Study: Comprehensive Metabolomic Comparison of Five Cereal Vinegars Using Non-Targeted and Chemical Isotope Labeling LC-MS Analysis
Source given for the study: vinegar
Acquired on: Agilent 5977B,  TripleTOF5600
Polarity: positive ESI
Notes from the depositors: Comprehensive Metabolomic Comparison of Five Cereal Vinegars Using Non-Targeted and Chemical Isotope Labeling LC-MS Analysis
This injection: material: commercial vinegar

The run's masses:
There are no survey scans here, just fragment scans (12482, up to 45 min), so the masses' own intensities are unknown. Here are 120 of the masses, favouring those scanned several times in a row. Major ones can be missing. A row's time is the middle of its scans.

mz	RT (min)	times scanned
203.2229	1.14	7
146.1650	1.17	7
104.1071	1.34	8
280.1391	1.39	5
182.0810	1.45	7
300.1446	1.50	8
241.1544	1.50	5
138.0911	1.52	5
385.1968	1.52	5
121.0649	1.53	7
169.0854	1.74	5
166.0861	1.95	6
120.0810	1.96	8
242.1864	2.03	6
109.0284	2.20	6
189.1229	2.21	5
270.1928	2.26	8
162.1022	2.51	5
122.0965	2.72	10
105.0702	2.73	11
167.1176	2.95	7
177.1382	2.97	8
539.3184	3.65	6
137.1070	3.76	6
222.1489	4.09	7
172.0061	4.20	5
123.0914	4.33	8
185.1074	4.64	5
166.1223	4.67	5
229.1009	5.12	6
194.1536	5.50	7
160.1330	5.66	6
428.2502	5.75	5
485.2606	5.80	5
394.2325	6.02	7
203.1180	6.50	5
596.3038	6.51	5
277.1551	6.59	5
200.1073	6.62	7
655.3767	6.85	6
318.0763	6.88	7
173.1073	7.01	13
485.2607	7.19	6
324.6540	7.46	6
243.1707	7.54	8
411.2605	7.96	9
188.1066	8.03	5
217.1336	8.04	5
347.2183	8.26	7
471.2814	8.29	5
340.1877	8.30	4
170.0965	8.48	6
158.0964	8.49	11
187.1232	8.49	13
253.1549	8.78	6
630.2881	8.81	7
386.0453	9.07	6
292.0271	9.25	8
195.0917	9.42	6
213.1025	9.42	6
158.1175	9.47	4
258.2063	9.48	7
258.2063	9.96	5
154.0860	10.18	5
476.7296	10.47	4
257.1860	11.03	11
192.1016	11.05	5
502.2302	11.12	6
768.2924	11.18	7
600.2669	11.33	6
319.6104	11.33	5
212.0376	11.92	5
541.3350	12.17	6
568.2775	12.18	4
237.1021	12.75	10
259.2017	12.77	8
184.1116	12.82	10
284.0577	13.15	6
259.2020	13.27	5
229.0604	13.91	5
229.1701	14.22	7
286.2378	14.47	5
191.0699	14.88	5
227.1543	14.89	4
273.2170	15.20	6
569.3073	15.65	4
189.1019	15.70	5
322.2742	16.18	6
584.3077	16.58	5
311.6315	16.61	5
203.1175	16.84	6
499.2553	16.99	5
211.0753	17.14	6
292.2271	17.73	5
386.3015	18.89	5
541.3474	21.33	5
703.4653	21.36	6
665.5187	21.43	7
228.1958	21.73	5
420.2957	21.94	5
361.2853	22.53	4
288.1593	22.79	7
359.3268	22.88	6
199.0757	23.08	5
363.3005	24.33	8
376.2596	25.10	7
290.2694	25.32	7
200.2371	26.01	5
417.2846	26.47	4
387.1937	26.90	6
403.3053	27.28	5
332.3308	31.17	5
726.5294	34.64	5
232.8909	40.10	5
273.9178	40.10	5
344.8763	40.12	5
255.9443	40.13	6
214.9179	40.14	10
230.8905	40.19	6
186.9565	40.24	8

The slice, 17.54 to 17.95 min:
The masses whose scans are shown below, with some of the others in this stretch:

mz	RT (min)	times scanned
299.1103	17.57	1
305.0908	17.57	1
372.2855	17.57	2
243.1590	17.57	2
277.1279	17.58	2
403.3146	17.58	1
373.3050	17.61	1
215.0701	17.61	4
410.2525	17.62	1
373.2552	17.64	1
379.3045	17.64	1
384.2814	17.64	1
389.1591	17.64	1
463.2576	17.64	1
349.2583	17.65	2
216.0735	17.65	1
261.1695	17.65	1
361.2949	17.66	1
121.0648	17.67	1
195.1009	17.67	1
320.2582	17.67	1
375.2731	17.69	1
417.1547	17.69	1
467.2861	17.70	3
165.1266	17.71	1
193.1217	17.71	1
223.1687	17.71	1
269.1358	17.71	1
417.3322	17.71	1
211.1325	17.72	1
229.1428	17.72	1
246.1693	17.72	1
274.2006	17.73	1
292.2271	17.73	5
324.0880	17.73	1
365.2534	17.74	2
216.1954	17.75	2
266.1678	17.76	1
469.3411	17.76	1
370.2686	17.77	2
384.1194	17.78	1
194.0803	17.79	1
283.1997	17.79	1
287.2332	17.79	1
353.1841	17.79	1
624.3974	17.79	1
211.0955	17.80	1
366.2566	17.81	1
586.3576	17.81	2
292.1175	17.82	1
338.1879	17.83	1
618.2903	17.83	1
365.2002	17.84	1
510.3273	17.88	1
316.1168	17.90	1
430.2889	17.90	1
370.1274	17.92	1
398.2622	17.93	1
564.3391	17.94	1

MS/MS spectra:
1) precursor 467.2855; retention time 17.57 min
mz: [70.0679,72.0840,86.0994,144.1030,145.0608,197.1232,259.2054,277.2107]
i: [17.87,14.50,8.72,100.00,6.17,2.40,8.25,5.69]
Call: Fragments with one fitting formula: 145.0608 C5H9N2O3+, 144.1030 C7H14NO2+.

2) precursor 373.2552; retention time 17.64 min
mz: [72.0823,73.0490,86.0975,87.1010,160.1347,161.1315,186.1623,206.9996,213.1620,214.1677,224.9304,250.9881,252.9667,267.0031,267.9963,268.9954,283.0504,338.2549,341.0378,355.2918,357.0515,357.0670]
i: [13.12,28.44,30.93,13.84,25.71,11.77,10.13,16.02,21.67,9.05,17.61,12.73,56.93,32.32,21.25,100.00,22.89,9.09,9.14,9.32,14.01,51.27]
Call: Fragments with one fitting formula: 160.1347 C8H18NO2+, 86.0975 C5H12N+. Often a marker: 86.0975 (leucine or isoleucine immonium); isomers are possible.

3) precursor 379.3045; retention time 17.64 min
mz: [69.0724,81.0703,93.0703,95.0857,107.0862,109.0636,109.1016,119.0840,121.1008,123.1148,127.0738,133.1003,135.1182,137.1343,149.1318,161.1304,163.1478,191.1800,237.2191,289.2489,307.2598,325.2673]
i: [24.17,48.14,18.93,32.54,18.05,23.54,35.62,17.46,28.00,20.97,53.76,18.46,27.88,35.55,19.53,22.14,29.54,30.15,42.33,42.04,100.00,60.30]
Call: Fragments with one fitting formula: 135.1182 C10H15+, 109.1016 C8H13+, 107.0862 C8H11+, 95.0857 C7H11+, 93.0703 C7H9+, 81.0703 C6H9+.

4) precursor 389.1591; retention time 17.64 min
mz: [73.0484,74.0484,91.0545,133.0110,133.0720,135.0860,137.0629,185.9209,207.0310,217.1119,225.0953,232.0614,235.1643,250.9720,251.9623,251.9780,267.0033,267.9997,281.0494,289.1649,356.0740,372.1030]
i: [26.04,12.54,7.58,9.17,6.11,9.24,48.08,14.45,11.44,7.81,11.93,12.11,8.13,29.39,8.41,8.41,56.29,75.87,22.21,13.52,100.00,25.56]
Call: Tentative composition C21H25O7+. Much of the strong signal is not assigned to this ion.

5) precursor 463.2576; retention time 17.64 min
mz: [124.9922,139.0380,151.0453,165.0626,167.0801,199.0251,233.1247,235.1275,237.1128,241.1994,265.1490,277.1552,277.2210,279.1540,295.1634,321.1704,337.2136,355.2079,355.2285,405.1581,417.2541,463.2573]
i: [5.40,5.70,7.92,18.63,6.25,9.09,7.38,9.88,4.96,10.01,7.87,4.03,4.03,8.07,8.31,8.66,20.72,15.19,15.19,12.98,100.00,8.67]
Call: Candidate ion formulas, none certain: C20H39N4O6S+ 0.15. Mass differences fit CH2O2 to 417.2541.

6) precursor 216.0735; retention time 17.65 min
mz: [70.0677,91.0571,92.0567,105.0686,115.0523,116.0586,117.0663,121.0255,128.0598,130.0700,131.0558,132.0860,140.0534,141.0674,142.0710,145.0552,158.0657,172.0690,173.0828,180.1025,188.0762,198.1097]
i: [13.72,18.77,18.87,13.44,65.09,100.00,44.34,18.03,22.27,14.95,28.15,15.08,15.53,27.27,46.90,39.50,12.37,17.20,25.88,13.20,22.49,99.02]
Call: Tentative composition C13H11O3+. What was isolated is the M+1 isotope of that ion.

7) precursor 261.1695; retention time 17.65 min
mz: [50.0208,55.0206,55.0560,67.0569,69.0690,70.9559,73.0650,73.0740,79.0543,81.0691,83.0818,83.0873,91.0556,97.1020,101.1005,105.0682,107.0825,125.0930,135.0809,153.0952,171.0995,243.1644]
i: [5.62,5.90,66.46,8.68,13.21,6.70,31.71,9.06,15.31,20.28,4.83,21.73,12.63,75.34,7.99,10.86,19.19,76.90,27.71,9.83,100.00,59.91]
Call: Fragments with one fitting formula: 97.1020 C7H13+, 91.0556 C7H7+, 69.0690 C5H9+.

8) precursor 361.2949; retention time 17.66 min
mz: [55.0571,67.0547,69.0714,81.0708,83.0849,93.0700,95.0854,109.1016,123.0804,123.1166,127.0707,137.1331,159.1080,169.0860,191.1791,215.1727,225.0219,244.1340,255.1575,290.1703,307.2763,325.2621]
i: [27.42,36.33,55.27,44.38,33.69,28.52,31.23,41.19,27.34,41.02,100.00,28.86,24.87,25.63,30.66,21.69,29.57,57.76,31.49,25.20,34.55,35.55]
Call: Tentative composition C20H41O5+. A better scan would help confirm this. Much of the strong signal is not assigned to this ion.

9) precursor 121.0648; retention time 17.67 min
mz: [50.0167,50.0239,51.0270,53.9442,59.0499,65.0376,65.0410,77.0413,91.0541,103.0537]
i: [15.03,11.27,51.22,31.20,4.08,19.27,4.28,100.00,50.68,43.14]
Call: Tentative composition C8H9O+. May be an in-source fragment. Much of the strong signal is not assigned to this ion.

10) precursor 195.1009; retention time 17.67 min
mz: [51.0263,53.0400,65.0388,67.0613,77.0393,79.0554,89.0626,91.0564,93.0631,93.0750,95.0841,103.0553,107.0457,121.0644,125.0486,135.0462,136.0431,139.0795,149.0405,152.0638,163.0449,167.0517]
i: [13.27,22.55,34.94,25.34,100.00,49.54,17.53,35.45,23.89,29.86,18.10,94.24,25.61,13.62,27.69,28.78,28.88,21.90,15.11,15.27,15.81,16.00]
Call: C11H15O3+; most likely C11H14O3 as [M+H]+. No structure assigned. Much of the strong signal is not assigned to this ion.

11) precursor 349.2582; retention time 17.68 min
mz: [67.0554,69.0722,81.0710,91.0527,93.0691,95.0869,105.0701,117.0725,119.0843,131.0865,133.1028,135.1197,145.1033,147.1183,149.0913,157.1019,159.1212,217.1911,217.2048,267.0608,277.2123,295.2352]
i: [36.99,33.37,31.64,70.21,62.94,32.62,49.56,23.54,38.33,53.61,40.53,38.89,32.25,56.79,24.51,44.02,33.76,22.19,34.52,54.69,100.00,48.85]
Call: Tentative composition C18H37O6+. This spectrum alone may not be enough to confirm it. Much of the strong signal is not assigned to this ion.

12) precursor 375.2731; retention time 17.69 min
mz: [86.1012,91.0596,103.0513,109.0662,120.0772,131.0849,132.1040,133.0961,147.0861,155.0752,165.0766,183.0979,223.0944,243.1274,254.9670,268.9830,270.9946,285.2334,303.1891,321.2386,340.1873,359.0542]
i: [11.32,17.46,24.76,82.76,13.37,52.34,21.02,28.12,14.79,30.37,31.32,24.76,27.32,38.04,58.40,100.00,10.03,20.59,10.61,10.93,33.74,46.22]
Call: Fragments with one fitting formula: 109.0662 C7H9O+.

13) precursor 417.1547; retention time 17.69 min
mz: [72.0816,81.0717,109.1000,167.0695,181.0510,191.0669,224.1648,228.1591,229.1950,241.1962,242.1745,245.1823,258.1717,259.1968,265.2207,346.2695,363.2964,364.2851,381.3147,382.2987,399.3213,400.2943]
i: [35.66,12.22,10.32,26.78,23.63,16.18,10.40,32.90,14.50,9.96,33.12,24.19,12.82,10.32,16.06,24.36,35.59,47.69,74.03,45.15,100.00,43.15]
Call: Fragments with one fitting formula: 72.0816 C4H10N+.

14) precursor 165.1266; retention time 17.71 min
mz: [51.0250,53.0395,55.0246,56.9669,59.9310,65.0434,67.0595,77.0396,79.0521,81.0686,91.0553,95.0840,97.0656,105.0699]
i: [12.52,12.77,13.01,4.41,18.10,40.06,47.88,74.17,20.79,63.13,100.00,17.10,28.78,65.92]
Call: C11H17O+; most likely C11H16O as [M+H]+. No structure assigned.
Candidates for C11H16O [M+H]+, with the chance of each:
  CC12CCCCC1=CC(=O)CC2, p=5%
  5-Phenylpentan-1-ol, OCCCCCc1ccccc1, p=4%
  1-phenylpentan-1-ol, CCCCC(O)c1ccccc1, p=4%
  COc1cc(C)ccc1C(C)C, p=3%
  other, p=84%
Peak formulas, by exact mass:
  53.0395 C4H5+ (C7H12O lost)
  77.0396 C6H5+ (C5H12O lost)
  91.0553 C7H7+ (C4H10O lost)
  97.0656 C6H9O+ (C5H8 lost)
  105.0699 C8H9+ (C3H8O lost)

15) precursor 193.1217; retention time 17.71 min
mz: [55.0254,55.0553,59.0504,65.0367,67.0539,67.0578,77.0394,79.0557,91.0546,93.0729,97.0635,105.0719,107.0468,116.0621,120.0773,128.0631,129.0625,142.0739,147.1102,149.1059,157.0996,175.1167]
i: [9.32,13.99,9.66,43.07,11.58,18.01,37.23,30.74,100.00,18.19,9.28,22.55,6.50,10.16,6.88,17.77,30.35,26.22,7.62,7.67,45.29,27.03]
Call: Ion formula C12H17O2+; adduct and structure open.

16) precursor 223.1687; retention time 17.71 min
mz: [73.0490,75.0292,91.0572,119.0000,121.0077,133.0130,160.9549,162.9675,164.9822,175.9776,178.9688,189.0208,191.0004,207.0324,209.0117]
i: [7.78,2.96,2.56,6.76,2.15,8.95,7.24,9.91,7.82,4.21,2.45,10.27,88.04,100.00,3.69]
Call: Tentative composition C14H23O2+. This spectrum alone may not be enough to confirm it. Much of the strong signal is not assigned to this ion.

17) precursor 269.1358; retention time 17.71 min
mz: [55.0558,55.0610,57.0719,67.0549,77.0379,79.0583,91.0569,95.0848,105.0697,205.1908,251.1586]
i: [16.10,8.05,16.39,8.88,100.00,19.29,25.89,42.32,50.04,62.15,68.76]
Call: Fragments with one fitting formula: 105.0697 C8H9+, 67.0549 C5H7+.

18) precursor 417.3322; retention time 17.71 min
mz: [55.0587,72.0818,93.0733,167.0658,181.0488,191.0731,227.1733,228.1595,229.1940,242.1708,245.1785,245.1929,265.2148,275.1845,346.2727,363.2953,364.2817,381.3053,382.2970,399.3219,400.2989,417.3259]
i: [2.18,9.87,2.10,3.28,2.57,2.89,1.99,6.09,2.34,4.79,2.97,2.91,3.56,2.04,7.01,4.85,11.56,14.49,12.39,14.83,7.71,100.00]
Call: Mass differences fit H2O to 399.3219, H2O + NH3 to 382.2970. Fragments with one fitting formula: 72.0818 C4H10N+.

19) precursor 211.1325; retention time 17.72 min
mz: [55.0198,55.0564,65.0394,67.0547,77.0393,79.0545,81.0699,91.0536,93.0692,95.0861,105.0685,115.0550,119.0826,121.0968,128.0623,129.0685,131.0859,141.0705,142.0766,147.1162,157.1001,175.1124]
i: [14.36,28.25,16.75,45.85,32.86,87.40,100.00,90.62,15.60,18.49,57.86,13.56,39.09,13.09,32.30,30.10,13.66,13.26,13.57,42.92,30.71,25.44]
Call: Ion formula C12H19O3+; adduct and structure open.
Peak formulas, by exact mass:
  65.0394 C5H5+ (C7H14O3 lost)
  67.0547 C5H7+ (C7H12O3 lost)
  77.0393 C6H5+ (C6H14O3 lost)
  79.0545 C6H7+ (C6H12O3 lost)
  81.0699 C6H9+ (C6H10O3 lost)
  91.0536 C7H7+ (C5H12O3 lost)
  93.0692 C7H9+ (C5H10O3 lost)
  95.0861 C7H11+ (C5H8O3 lost)
  115.0550 C9H7+
  128.0623 C10H8+•
  131.0859 C10H11+
  141.0705 C11H9+
  147.1162 C11H15+ (CH2O2 + H2O lost)
  175.1124 C12H15O+ (2 H2O lost)

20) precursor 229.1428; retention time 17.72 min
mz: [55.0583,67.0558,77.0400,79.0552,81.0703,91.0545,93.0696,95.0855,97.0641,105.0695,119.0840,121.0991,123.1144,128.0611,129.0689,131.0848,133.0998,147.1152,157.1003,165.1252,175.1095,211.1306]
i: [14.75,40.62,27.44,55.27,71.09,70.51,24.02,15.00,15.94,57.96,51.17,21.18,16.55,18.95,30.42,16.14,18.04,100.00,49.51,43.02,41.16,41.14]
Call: Ion formula C12H21O4+; adduct and structure open. This ion alone may not settle the call.

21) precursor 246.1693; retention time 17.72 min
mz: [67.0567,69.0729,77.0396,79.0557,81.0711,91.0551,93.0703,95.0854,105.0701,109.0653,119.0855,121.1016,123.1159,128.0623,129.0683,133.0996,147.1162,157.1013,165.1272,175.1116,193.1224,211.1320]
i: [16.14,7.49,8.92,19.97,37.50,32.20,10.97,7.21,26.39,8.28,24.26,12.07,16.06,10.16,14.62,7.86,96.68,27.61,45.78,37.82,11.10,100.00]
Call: Ion formula C12H24NO4+; adduct and structure open.
Peak formulas, by exact mass:
  77.0396 C6H5+
  81.0711 C6H9+ (C6H15NO4 lost)
  91.0551 C7H7+
  93.0703 C7H9+
  95.0854 C7H11+ (C5H13NO4 lost)
  105.0701 C8H9+
  109.0653 C7H9O+
  119.0855 C9H11+
  121.1016 C9H13+
  128.0623 C10H8+•
  147.1162 C11H15+
  157.1013 C12H13+
  165.1272 C11H17O+
  175.1116 C12H15O+
  193.1224 C12H17O2+ (2 H2O + NH3 lost)
  211.1320 C12H19O3+ (H2O + NH3 lost)

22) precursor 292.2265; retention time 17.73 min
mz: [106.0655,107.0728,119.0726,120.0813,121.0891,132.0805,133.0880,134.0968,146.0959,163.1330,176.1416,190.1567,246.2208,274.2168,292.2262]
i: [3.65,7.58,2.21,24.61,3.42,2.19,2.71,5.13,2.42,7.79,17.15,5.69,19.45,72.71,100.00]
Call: C18H30NO2+; most likely C18H29NO2 as [M+H]+. No structure assigned.
Peak formulas, by exact mass:
  106.0655 C7H8N+ (C11H22O2 lost)
  107.0728 C7H9N+•
  120.0813 C8H10N+ (C10H20O2 lost)
  134.0968 C9H12N+ (C9H18O2 lost)
  246.2208 C17H28N+ (CH2O2 lost)
  274.2168 C18H28NO+ (H2O lost)
  292.2262 C18H30NO2+ precursor

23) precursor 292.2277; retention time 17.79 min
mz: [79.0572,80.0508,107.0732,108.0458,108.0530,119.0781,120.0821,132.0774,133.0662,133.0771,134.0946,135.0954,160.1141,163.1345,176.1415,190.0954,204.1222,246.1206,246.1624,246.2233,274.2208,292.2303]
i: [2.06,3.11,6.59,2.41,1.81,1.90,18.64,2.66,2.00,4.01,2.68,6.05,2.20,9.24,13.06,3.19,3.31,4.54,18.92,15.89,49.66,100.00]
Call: Ion formula C18H30NO2+; adduct and structure open.

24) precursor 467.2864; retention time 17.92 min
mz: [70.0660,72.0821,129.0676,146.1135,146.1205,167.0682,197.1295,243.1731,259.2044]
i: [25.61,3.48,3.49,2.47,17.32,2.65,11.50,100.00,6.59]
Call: C23H39N4O6+; most likely C23H38N4O6 as [M+H]+. No structure assigned. Class: Polypeptides.
Peak formulas, by exact mass:
  70.0660 C4H8N+
  197.1295 C10H17N2O2+
  243.1731 C15H21N3+•

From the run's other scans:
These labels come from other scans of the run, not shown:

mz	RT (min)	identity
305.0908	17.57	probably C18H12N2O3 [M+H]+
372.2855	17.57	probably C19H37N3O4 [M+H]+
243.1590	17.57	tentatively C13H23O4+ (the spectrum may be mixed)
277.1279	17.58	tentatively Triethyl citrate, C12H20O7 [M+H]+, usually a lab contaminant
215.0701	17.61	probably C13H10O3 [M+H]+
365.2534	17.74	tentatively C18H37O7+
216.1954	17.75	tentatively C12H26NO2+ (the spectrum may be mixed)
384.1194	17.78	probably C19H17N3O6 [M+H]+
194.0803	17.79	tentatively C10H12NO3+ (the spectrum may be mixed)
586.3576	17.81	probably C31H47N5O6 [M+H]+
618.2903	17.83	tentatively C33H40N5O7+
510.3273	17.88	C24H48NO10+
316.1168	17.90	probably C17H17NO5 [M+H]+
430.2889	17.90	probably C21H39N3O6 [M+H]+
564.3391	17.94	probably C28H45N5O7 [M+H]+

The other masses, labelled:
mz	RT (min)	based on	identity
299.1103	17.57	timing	probably [M+Na]+ of the molecule that gives 277.1279 (tentatively Triethyl citrate), usually a lab contaminant
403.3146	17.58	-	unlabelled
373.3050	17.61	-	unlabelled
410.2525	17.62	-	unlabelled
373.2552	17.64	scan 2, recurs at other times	unlabelled (perhaps background, or a peak's tail)
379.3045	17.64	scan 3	unlabelled
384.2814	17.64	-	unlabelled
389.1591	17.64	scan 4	tentatively C21H25O7+ (the spectrum may be mixed)
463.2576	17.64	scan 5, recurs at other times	unlabelled (perhaps background, or a peak's tail)
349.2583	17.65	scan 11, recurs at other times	tentatively C18H37O6+ (the spectrum may be mixed) (perhaps background, or a peak's tail)
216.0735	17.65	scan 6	perhaps an isotope peak of C13H11O3+
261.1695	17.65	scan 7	unlabelled
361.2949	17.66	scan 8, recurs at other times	tentatively C20H41O5+ (the spectrum may be mixed) (perhaps background, or a peak's tail)
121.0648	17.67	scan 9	tentatively C8H9O+ (the spectrum may be mixed)
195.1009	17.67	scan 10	probably C11H14O3 [M+H]+ (the spectrum may be mixed)
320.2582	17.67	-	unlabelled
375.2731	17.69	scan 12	unlabelled
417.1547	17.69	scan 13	unlabelled
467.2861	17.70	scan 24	probably C23H38N4O6 [M+H]+
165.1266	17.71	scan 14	probably C11H16O [M+H]+
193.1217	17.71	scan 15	probably C12H17O2+
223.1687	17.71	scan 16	tentatively C14H23O2+ (the spectrum may be mixed)
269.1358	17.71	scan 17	unlabelled
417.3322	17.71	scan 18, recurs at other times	unlabelled (perhaps background, or a peak's tail)
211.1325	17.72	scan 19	C12H19O3+
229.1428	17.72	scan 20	probably C12H21O4+
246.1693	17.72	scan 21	C12H24NO4+
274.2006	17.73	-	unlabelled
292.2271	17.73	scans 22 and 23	probably C18H29NO2 [M+H]+
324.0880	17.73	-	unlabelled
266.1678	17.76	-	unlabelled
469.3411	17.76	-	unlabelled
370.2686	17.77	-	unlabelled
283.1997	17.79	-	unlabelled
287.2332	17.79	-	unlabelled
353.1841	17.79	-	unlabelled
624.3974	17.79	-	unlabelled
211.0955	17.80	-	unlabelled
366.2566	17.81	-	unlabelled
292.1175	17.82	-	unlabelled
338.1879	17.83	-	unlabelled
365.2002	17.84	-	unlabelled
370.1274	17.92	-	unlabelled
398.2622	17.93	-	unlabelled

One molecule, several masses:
- At 17.58 min, 2 masses probably come from one molecule, tentatively Triethyl citrate (C12H20O7), usually a lab contaminant: 277.1279 [M+H]+ and 299.1103 [M+Na]+.